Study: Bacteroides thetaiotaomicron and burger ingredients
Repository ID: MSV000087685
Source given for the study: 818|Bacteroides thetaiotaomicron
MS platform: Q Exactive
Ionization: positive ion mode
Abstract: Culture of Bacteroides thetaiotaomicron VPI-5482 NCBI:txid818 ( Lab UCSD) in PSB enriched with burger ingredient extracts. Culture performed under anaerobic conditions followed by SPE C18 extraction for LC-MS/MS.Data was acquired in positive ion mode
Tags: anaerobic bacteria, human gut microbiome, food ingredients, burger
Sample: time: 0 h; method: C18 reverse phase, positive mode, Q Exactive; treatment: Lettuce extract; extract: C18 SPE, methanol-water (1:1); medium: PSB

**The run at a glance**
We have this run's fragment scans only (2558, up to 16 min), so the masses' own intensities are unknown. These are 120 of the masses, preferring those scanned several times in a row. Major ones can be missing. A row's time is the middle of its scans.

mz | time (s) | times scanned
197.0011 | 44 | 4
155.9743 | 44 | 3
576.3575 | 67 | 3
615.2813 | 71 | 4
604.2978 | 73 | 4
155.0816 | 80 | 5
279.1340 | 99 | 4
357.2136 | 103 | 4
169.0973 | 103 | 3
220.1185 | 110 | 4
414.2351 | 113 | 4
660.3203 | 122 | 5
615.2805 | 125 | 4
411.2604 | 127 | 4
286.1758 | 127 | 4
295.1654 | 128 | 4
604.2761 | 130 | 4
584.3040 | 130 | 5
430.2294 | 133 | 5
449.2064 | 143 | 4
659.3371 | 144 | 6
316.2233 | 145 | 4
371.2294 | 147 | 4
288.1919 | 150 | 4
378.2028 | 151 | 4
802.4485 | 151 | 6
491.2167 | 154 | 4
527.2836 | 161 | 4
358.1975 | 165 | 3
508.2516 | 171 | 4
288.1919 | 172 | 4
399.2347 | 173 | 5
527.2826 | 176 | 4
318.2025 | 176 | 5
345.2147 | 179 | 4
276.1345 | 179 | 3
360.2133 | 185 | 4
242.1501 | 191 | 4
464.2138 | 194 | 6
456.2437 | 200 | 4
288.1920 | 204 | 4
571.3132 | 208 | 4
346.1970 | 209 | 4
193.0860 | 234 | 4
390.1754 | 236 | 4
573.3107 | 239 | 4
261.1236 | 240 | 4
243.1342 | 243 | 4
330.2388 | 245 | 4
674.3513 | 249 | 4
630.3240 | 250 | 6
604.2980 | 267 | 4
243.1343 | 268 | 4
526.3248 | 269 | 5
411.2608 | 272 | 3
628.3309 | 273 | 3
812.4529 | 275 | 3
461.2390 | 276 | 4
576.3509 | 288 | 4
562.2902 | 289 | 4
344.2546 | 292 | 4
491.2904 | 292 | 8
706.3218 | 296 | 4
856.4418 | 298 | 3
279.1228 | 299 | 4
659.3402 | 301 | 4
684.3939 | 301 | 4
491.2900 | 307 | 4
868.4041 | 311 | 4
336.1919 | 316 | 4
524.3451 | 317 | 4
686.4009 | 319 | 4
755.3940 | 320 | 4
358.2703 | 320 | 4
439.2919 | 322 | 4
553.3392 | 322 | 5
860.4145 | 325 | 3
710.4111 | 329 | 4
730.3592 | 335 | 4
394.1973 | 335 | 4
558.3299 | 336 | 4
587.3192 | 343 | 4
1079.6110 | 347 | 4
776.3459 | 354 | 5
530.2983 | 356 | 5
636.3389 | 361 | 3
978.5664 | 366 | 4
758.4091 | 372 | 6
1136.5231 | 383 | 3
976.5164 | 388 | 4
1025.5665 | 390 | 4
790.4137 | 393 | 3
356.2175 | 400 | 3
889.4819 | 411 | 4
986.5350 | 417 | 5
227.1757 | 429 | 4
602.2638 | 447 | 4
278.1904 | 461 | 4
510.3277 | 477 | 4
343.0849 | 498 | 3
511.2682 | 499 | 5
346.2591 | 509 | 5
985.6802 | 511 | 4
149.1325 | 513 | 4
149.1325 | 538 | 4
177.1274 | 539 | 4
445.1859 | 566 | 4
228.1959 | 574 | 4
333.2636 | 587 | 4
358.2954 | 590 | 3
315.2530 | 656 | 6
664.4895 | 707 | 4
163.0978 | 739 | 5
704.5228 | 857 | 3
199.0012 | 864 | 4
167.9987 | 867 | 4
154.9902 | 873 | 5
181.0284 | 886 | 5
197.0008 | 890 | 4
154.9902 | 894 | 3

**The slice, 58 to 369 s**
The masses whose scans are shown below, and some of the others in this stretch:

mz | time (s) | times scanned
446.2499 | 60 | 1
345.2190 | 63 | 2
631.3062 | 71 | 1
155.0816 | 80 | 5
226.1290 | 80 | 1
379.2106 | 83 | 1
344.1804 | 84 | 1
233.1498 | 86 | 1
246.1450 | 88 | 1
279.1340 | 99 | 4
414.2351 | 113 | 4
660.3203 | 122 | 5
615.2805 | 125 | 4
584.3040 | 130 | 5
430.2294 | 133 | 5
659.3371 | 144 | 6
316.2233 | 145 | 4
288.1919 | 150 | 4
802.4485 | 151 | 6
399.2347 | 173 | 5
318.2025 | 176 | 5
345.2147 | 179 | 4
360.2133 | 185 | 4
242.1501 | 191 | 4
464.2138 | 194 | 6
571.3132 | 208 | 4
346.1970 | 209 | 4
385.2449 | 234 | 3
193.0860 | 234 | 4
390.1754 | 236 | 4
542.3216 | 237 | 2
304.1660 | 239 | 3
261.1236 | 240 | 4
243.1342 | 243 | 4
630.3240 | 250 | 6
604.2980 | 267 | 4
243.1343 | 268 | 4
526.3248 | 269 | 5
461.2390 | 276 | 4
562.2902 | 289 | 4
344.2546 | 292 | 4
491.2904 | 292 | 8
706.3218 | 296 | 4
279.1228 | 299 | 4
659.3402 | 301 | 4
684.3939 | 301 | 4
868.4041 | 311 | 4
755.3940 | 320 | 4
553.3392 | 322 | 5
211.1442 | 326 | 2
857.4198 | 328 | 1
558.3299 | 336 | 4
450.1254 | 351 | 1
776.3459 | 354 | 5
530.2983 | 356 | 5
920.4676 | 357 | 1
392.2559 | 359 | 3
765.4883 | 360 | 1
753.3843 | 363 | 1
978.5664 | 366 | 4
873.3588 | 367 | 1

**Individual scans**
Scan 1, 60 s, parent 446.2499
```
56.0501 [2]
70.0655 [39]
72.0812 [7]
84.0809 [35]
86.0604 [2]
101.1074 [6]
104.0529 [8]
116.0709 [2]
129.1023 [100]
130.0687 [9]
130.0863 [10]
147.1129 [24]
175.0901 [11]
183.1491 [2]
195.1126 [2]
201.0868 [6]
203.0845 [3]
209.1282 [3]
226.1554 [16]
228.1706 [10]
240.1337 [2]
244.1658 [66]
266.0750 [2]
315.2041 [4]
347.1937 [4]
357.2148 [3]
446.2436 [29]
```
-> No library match. Formula candidates: C20H36N3O8+, score 0.33. Low-mass fragments fit 147.1129 C6H15N2O2+, 130.0863 C6H12NO2+, 129.1023 C6H13N2O+, 101.1074 C5H13N2+, 84.0809 C5H10N+, 72.0812 C4H10N+, 70.0655 C4H8N+.

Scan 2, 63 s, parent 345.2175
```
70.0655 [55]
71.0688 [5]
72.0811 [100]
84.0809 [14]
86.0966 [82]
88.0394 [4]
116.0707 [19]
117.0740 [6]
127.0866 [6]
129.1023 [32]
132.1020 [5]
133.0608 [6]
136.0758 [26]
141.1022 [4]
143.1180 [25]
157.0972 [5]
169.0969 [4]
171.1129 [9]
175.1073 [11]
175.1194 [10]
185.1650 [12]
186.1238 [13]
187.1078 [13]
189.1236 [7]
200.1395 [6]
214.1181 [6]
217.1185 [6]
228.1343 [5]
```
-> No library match. Formula candidates: C20H29N2O3+, score 0.53. The first would be C20H28N2O3 as [M+H]+. Assuming C20H29N2O3+: fragment formulas: 189.1236 C8H17N2O3+, 187.1078 C8H15N2O3+, 185.1650 C10H21N2O+, 175.1073 C7H15N2O3+, 171.1129 C8H15N2O2+, 169.0969 C8H13N2O2+, 157.0972 C7H13N2O2+, 143.1180 C7H15N2O+, 141.1022 C7H13N2O+, 136.0758 C8H10NO+, 133.0608 C4H9N2O3+, 132.1020 C6H14NO2+, 129.1023 C6H13N2O+, 127.0866 C6H11N2O+, 116.0707 C5H10NO2+, 88.0394 C3H6NO2+, 86.0966 C5H12N+, 84.0809 C5H10N+, 72.0811 C4H10N+, 70.0655 C4H8N+.

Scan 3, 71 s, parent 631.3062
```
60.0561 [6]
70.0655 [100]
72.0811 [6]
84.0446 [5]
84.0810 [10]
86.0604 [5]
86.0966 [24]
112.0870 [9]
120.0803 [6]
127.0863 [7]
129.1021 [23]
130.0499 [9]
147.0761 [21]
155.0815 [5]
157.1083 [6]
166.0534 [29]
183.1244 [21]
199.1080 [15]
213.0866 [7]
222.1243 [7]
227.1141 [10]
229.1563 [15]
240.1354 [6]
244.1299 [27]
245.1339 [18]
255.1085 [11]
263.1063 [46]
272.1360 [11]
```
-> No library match. No formula scored well. Low-mass fragments fit 157.1083 C6H13N4O+, 155.0815 C7H11N2O2+, 147.0761 C5H11N2O3+, 130.0499 C5H8NO3+, 129.1021 C6H13N2O+, 120.0803 C8H10N+, 112.0870 C5H10N3+, 86.0966 C5H12N+, 86.0604 C4H8NO+, 84.0810 C5H10N+, 84.0446 C4H6NO+, 72.0811 C4H10N+, 70.0655 C4H8N+.

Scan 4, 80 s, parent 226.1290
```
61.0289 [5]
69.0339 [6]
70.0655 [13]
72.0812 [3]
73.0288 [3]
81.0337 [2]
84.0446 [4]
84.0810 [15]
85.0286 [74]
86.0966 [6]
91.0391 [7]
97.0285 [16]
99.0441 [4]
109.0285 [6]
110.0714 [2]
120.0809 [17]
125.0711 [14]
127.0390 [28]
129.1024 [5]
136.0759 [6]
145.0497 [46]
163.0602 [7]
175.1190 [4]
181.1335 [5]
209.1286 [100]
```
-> Likely formula C8H16O6 ([M+NH4]+, ion C8H20NO6+).
Peak assignments: 61.0289 = C2H5O2+; 69.0339 = C4H5O+; 85.0286 = C4H5O2+; 91.0391 = C3H7O3+; 97.0285 = C5H5O2+; 109.0285 = C6H5O2+; 127.0390 = C6H7O3+; 145.0497 = C6H9O4+; 163.0602 = C6H11O5+
Ranked candidates for C8H16O6 [M+NH4]+: 0.32 Eleutheroside C, CCOC1OC(CO)C(O)C(O)C1O; 0.68 something else

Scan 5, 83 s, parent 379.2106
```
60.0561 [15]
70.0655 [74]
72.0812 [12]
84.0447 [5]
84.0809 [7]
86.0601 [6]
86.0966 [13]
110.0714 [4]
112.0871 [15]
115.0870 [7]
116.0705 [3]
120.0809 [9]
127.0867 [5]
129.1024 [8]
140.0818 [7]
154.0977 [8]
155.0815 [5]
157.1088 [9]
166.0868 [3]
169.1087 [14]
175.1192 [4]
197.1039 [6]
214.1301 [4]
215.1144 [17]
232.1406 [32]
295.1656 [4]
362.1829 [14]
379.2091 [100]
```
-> [M+H]+ of C17H26N6O4; probably Arg-Gly-Phe, NC(N)=NCCCC(N)C(=O)NCC(=O)NC(Cc1ccccc1)C(=O)O or a near isomer.
Peak assignments: 70.0655 = C4H8N+; 72.0812 = C4H10N+; 84.0447 = C4H6NO+; 84.0809 = C5H10N+; 86.0601 = C4H8NO+; 86.0966 = C5H12N+; 110.0714 = C5H8N3+; 112.0871 = C5H10N3+; 115.0870 = C5H11N2O+; 116.0705 = C5H10NO2+; 120.0809 = C8H10N+; 127.0867 = C6H11N2O+; 129.1024 = C6H13N2O+; 140.0818 = C6H10N3O+; 154.0977 = C7H12N3O+; 155.0815 = C7H11N2O2+; 157.1088 = C6H13N4O+; 166.0868 = C9H12NO2+; 169.1087 = C7H13N4O+; 175.1192 = C6H15N4O2+; 197.1039 = C8H13N4O2+; 214.1301 = C8H16N5O2+; 215.1144 = C8H15N4O3+; 232.1406 = C8H18N5O3+; 362.1829 = C17H24N5O4+ (loss of NH3); 379.2091 = C17H27N6O4+ precursor

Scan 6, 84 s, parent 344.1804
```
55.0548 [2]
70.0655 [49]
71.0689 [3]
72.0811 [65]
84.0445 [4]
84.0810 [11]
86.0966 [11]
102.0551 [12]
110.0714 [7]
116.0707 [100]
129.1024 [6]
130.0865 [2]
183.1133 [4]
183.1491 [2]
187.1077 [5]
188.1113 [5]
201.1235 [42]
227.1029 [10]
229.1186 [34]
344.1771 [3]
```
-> Likely formula C15H25N3O6 ([M+H]+, ion C15H26N3O6+). Class: Carboxylic acids and derivatives.
Peak assignments: 70.0655 = C4H8N+; 72.0811 = C4H10N+; 84.0445 = C4H6NO+; 84.0810 = C5H10N+; 86.0966 = C5H12N+; 102.0551 = C4H8NO2+; 110.0714 = C5H8N3+; 116.0707 = C5H10NO2+; 129.1024 = C6H13N2O+; 187.1077 = C8H15N2O3+; 201.1235 = C9H17N2O3+; 227.1029 = C10H15N2O4+; 229.1186 = C10H17N2O4+

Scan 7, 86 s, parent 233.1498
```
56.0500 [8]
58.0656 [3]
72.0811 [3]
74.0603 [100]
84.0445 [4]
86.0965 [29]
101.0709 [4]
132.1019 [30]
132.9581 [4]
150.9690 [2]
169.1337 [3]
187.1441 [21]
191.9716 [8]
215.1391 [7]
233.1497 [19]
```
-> Likely formula C10H20N2O4 ([M+H]+, ion C10H21N2O4+).
Peak assignments: 56.0500 = C3H6N+; 74.0603 = C3H8NO+; 86.0965 = C5H12N+; 132.1019 = C6H14NO2+; 187.1441 = C9H19N2O2+ (loss of CH2O2); 215.1391 = C10H19N2O3+ (loss of H2O); 233.1497 = C10H21N2O4+ precursor

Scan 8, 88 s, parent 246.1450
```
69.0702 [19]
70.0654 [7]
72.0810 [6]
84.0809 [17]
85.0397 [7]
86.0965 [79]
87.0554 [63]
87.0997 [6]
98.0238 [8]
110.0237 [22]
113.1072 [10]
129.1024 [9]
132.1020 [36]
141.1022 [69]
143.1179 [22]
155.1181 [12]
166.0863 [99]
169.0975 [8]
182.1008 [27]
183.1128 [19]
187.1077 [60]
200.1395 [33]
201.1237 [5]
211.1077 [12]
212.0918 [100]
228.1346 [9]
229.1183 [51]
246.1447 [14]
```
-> Likely formula C10H19N3O4 ([M+H]+, ion C10H20N3O4+).
Peak assignments: 69.0702 = C5H9+; 70.0654 = C4H8N+; 72.0810 = C4H10N+; 84.0809 = C5H10N+; 85.0397 = C3H5N2O+; 86.0965 = C5H12N+; 87.0554 = C3H7N2O+; 98.0238 = C4H4NO2+; 110.0237 = C5H4NO2+; 113.1072 = C6H13N2+; 129.1024 = C6H13N2O+; 132.1020 = C6H14NO2+; 141.1022 = C7H13N2O+; 143.1179 = C7H15N2O+; 155.1181 = C8H15N2O+ (loss of C2H5NO3); 166.0863 = C9H12NO2+; 169.0975 = C8H13N2O2+ (loss of C2H7NO2); 183.1128 = C9H15N2O2+ (loss of CH5NO2); 187.1077 = C8H15N2O3+ (loss of C2H5NO); 200.1395 = C9H18N3O2+ (loss of CH2O2); 201.1237 = C9H17N2O3+ (loss of CH3NO); 211.1077 = C10H15N2O3+ (loss of H2O + NH3); 228.1346 = C10H18N3O3+ (loss of H2O); 229.1183 = C10H17N2O4+ (loss of NH3); 246.1447 = C10H20N3O4+ precursor
Ranked candidates for C10H19N3O4 [M+H]+: 0.18 Asparaginyl-Isoleucine, CCC(C)C(NC(=O)C(N)CC(N)=O)C(=O)O; 0.04 Asn-Leu, CC(C)CC(NC(=O)C(N)CC(N)=O)C(=O)O; 0.78 something else

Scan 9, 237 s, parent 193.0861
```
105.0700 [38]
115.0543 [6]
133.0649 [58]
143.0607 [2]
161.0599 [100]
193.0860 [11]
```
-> Composition C11H13O3+; not identified further.
Peak assignments: 105.0700 = C8H9+ (loss of C3H4O3); 115.0543 = C9H7+ (loss of C2H6O3); 133.0649 = C9H9O+ (loss of C2H4O2); 161.0599 = C10H9O2+ (loss of CH4O); 193.0860 = C11H13O3+ precursor

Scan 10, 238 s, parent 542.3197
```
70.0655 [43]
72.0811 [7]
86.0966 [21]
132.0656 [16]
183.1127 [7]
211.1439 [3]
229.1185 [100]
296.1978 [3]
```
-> Composition C25H44N5O8+; not identified further.
Peak assignments: 70.0655 = C4H8N+; 72.0811 = C4H10N+; 86.0966 = C5H12N+; 132.0656 = C5H10NO3+; 183.1127 = C9H15N2O2+; 229.1185 = C10H17N2O4+

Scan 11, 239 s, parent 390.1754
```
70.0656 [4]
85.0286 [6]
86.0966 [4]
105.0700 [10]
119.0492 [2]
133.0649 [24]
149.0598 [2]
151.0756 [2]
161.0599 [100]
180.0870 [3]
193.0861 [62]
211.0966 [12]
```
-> Putatively Syringin (C17H24O9, [M+NH4]+): COc1cc(C=CCO)cc(OC)c1OC1OC(CO)C(O)C(O)C1O Stereochemistry is not determined.
Peak assignments: 85.0286 = C4H5O2+; 105.0700 = C8H9+; 119.0492 = C8H7O+; 133.0649 = C9H9O+; 149.0598 = C9H9O2+; 151.0756 = C9H11O2+; 161.0599 = C10H9O2+; 193.0861 = C11H13O3+; 211.0966 = C11H15O4+

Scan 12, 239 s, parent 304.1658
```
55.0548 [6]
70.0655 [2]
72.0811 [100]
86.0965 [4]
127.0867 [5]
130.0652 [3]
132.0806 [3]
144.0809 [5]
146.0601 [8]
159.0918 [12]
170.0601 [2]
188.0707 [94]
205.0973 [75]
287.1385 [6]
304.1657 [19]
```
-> [M+H]+ of Val-trp (C16H21N3O3); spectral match. CC(C)C(N)C(=O)NC(Cc1c[nH]c2ccccc12)C(=O)O.
Peak assignments: 55.0548 = C4H7+; 70.0655 = C4H8N+; 72.0811 = C4H10N+ valine immonium; 86.0965 = C5H12N+; 127.0867 = C6H11N2O+; 130.0652 = C9H8N+ indolylmethyl (quinolinium); 132.0806 = C9H10N+ (*Cc1c[nH]c2ccccc12); 144.0809 = C10H10N+; 146.0601 = C9H8NO+; 159.0918 = C10H11N2+ tryptophan immonium; 170.0601 = C11H8NO+; 188.0707 = C11H10NO2+ (*C(Cc1c[nH]c2ccccc12)C(=O)O); 205.0973 = C11H13N2O2+ (*NC(Cc1c[nH]c2ccccc12)C(=O)O); 287.1385 = C16H19N2O3+ (loss of NH3); 304.1657 = C16H22N3O3+ precursor

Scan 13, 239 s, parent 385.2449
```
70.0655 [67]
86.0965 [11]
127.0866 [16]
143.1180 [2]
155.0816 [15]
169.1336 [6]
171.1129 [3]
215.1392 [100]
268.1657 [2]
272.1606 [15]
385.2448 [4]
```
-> Composition C18H33N4O5+; not identified further.
Peak assignments: 70.0655 = C4H8N+; 86.0965 = C5H12N+; 127.0866 = C6H11N2O+; 155.0816 = C7H11N2O2+; 169.1336 = C9H17N2O+; 215.1392 = C10H19N2O3+; 272.1606 = C12H22N3O4+; 385.2448 = C18H33N4O5+ precursor

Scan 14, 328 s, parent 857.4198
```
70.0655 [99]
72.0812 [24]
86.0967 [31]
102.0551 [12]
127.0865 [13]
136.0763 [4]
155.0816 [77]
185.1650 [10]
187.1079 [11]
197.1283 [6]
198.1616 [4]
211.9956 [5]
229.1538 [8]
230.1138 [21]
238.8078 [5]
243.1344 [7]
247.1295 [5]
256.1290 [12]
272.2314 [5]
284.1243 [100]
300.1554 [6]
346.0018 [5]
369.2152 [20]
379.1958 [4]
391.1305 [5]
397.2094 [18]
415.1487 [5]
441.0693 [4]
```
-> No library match. No formula scored well. Low-mass fragments fit 155.0816 C7H11N2O2+, 127.0865 C6H11N2O+, 102.0551 C4H8NO2+, 86.0967 C5H12N+, 72.0812 C4H10N+, 70.0655 C4H8N+.

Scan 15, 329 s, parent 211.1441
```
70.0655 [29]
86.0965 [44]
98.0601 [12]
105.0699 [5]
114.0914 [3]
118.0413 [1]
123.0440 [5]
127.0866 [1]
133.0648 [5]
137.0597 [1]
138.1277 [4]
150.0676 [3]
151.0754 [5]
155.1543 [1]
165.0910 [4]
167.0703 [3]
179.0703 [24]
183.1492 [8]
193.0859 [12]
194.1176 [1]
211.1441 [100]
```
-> [M+H]+ of C11H18N2O2; a weak lead is Cyclo(proline-leucine), CC(C)CC1NC(=O)C2CCCN2C1=O or something close to it.
Peak assignments: 70.0655 = C4H8N+; 86.0965 = C5H12N+; 98.0601 = C5H8NO+; 105.0699 = C8H9+; 114.0914 = C6H12NO+ (loss of C5H7NO); 123.0440 = C7H7O2+ (loss of C4H12N2); 133.0648 = C9H9O+; 138.1277 = C9H16N+ (loss of C2H3NO2); 151.0754 = C9H11O2+ (loss of C2H8N2); 165.0910 = C10H13O2+ (loss of CH6N2); 183.1492 = C10H19N2O+ (loss of CO); 211.1441 = C11H19N2O2+ precursor
Ranked candidates for C11H18N2O2 [M+H]+: 0.23 Cyclo(proline-leucine), CC(C)CC1NC(=O)C2CCCN2C1=O; 0.77 something else

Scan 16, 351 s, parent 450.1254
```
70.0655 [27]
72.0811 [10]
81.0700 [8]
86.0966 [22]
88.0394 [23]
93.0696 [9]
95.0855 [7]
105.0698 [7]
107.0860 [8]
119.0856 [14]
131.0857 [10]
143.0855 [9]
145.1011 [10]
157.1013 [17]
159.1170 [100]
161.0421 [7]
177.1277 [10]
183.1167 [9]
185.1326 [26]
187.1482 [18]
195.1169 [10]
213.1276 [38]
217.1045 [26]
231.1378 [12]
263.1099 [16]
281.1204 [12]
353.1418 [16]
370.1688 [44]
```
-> Likely formula C18H27NO8S2 ([M+H]+, ion C18H28NO8S2+).
Peak assignments: 70.0655 = C4H8N+; 72.0811 = C4H10N+; 81.0700 = C6H9+; 86.0966 = C5H12N+; 88.0394 = C3H6NO2+; 93.0696 = C7H9+; 95.0855 = C7H11+; 105.0698 = C8H9+; 107.0860 = C8H11+; 119.0856 = C9H11+; 131.0857 = C10H11+; 143.0855 = C11H11+; 145.1011 = C11H13+; 157.1013 = C12H13+; 159.1170 = C12H15+; 161.0421 = C10H9S+; 177.1277 = C12H17O+; 183.1167 = C14H15+; 185.1326 = C14H17+; 187.1482 = C14H19+; 195.1169 = C15H15+; 213.1276 = C15H17O+; 217.1045 = C14H17S+; 231.1378 = C15H19O2+; 263.1099 = C15H19O2S+; 281.1204 = C15H21O3S+; 353.1418 = C18H25O5S+ (loss of H3NO3S); 370.1688 = C18H28NO5S+ (loss of SO3)

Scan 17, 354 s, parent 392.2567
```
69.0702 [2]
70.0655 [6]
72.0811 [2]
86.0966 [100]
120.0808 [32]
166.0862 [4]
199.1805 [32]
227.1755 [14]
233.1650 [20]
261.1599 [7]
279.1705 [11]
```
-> Likely formula C21H33N3O4 ([M+H]+, ion C21H34N3O4+).
Peak assignments: 70.0655 = C4H8N+; 86.0966 = C5H12N+; 120.0808 = C8H10N+; 199.1805 = C11H23N2O+; 227.1755 = C12H23N2O2+; 233.1650 = C14H21N2O+; 261.1599 = C15H21N2O2+; 279.1705 = C15H23N2O3+
Ranked candidates for C21H33N3O4 [M+H]+: 0.14 Leu-Leu-Phe, CC(C)CC(N)C(=O)NC(CC(C)C)C(=O)NC(Cc1ccccc1)C(=O)O; 0.05 Ile-Leu-Phe, CCC(C)C(N)C(=O)NC(CC(C)C)C(=O)NC(Cc1ccccc1)C(=O)O; 0.04 Ile-Ile-Phe, CCC(C)C(N)C(=O)NC(C(=O)NC(Cc1ccccc1)C(=O)O)C(C)CC; 0.03 Leu-Ile-Phe, CCC(C)C(NC(=O)C(N)CC(C)C)C(=O)NC(Cc1ccccc1)C(=O)O; 0.74 something else

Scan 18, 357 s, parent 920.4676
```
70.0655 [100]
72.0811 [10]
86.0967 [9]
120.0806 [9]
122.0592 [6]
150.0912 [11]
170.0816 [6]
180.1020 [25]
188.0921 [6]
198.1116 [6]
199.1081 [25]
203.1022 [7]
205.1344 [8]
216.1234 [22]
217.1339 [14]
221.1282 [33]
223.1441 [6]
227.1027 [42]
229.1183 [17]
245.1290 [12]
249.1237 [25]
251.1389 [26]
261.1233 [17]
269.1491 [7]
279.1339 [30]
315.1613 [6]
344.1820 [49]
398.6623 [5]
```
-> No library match. No formula scored well. Low-mass fragments fit 170.0816 C8H12NO3+, 150.0912 C9H12NO+, 120.0806 C8H10N+, 86.0967 C5H12N+, 72.0811 C4H10N+, 70.0655 C4H8N+.

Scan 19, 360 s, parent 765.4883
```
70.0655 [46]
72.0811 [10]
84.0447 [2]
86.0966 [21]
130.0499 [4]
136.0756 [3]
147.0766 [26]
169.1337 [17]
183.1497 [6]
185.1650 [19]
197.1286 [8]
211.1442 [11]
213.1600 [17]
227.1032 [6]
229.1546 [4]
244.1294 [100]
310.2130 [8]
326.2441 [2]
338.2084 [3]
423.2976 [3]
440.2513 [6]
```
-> Likely formula C37H64N8O9 ([M+H]+, ion C37H65N8O9+).
Peak assignments: 70.0655 = C4H8N+; 72.0811 = C4H10N+; 86.0966 = C5H12N+; 147.0766 = C5H11N2O3+; 169.1337 = C9H17N2O+; 183.1497 = C10H19N2O+; 185.1650 = C10H21N2O+; 197.1286 = C10H17N2O2+; 211.1442 = C11H19N2O2+; 213.1600 = C11H21N2O2+; 244.1294 = C10H18N3O4+; 310.2130 = C16H28N3O3+; 440.2513 = C20H34N5O6+

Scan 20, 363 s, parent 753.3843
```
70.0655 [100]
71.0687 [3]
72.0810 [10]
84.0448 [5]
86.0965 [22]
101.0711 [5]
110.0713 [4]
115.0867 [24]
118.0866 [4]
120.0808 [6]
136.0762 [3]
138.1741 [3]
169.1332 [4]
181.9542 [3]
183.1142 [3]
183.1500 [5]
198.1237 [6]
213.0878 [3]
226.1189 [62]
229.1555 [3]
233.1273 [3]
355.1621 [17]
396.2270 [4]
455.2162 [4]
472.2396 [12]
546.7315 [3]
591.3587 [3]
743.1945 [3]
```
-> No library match. No formula scored well. Low-mass fragments fit 120.0808 C8H10N+, 115.0867 C5H11N2O+, 86.0965 C5H12N+, 72.0810 C4H10N+, 70.0655 C4H8N+.

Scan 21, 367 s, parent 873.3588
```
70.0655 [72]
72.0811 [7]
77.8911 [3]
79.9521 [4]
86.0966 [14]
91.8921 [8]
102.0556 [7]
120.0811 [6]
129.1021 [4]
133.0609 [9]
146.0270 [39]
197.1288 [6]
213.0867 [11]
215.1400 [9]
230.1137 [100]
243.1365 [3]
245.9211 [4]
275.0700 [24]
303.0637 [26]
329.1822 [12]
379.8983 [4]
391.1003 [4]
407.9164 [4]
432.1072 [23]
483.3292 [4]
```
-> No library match. No formula scored well. Low-mass fragments fit 120.0811 C8H10N+, 102.0556 C4H8NO2+, 86.0966 C5H12N+, 72.0811 C4H10N+, 70.0655 C4H8N+.

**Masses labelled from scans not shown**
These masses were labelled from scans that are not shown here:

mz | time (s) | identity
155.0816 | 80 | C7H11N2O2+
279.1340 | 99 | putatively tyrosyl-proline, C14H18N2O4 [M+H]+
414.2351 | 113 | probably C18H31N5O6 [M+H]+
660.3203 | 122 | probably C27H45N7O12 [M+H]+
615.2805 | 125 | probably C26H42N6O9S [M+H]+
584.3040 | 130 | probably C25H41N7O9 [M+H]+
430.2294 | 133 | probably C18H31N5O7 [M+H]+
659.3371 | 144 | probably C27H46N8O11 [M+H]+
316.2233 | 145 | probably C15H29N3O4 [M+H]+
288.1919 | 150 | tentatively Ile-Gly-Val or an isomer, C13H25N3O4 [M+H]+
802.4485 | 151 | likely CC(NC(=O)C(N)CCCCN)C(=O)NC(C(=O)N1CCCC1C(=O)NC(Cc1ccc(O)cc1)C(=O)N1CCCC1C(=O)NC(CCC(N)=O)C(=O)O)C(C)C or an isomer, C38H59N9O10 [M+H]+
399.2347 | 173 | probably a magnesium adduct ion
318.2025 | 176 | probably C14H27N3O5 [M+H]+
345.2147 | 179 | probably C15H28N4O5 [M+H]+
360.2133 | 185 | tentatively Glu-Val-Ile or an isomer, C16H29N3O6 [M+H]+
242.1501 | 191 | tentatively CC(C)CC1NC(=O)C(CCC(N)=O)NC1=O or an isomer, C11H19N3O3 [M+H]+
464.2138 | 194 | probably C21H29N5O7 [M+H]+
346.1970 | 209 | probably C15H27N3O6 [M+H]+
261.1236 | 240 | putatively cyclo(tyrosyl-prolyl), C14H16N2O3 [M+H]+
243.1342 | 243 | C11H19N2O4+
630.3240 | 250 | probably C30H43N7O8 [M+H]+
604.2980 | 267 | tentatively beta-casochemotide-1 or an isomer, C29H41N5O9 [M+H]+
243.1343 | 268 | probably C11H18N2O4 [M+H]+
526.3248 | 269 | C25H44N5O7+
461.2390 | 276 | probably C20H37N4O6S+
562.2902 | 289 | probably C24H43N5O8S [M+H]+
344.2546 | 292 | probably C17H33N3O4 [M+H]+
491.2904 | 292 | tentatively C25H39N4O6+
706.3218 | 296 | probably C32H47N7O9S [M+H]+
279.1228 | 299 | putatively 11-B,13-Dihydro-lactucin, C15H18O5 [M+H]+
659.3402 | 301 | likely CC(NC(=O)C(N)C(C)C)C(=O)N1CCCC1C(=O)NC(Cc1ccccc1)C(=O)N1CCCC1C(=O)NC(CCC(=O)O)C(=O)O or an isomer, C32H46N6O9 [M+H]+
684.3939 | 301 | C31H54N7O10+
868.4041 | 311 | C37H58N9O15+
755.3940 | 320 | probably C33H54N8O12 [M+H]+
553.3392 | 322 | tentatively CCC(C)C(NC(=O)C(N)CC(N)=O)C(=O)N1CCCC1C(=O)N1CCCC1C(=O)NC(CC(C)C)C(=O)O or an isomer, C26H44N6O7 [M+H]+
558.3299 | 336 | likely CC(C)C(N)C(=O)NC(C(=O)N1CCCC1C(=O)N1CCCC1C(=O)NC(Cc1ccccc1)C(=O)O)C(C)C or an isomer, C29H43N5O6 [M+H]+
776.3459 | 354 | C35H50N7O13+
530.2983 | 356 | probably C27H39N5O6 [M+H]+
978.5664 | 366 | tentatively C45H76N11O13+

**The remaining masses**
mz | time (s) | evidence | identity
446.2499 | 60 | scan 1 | unknown
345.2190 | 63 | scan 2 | unknown
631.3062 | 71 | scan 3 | unknown
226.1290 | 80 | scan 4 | probably C8H16O6 [M+NH4]+
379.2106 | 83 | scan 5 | likely Arg-Gly-Phe or an isomer, C17H26N6O4 [M+H]+
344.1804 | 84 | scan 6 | probably C15H25N3O6 [M+H]+
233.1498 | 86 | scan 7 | probably C10H20N2O4 [M+H]+
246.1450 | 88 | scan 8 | probably C10H19N3O4 [M+H]+
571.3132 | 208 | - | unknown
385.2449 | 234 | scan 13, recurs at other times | C18H33N4O5+ (perhaps background, or a peak's tail)
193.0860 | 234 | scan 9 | C11H13O3+
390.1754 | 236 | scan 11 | putatively Syringin or an isomer, C17H24O9 [M+NH4]+
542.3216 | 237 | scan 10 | C25H44N5O8+
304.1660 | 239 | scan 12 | putatively Val-trp, C16H21N3O3 [M+H]+
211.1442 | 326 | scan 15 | tentatively Cyclo(proline-leucine) or an isomer, C11H18N2O2 [M+H]+
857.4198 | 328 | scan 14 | unknown
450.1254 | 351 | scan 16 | probably C18H27NO8S2 [M+H]+
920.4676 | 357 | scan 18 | unknown
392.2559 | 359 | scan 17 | probably C21H33N3O4 [M+H]+
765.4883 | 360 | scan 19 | probably C37H64N8O9 [M+H]+
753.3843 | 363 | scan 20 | unknown
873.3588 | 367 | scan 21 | unknown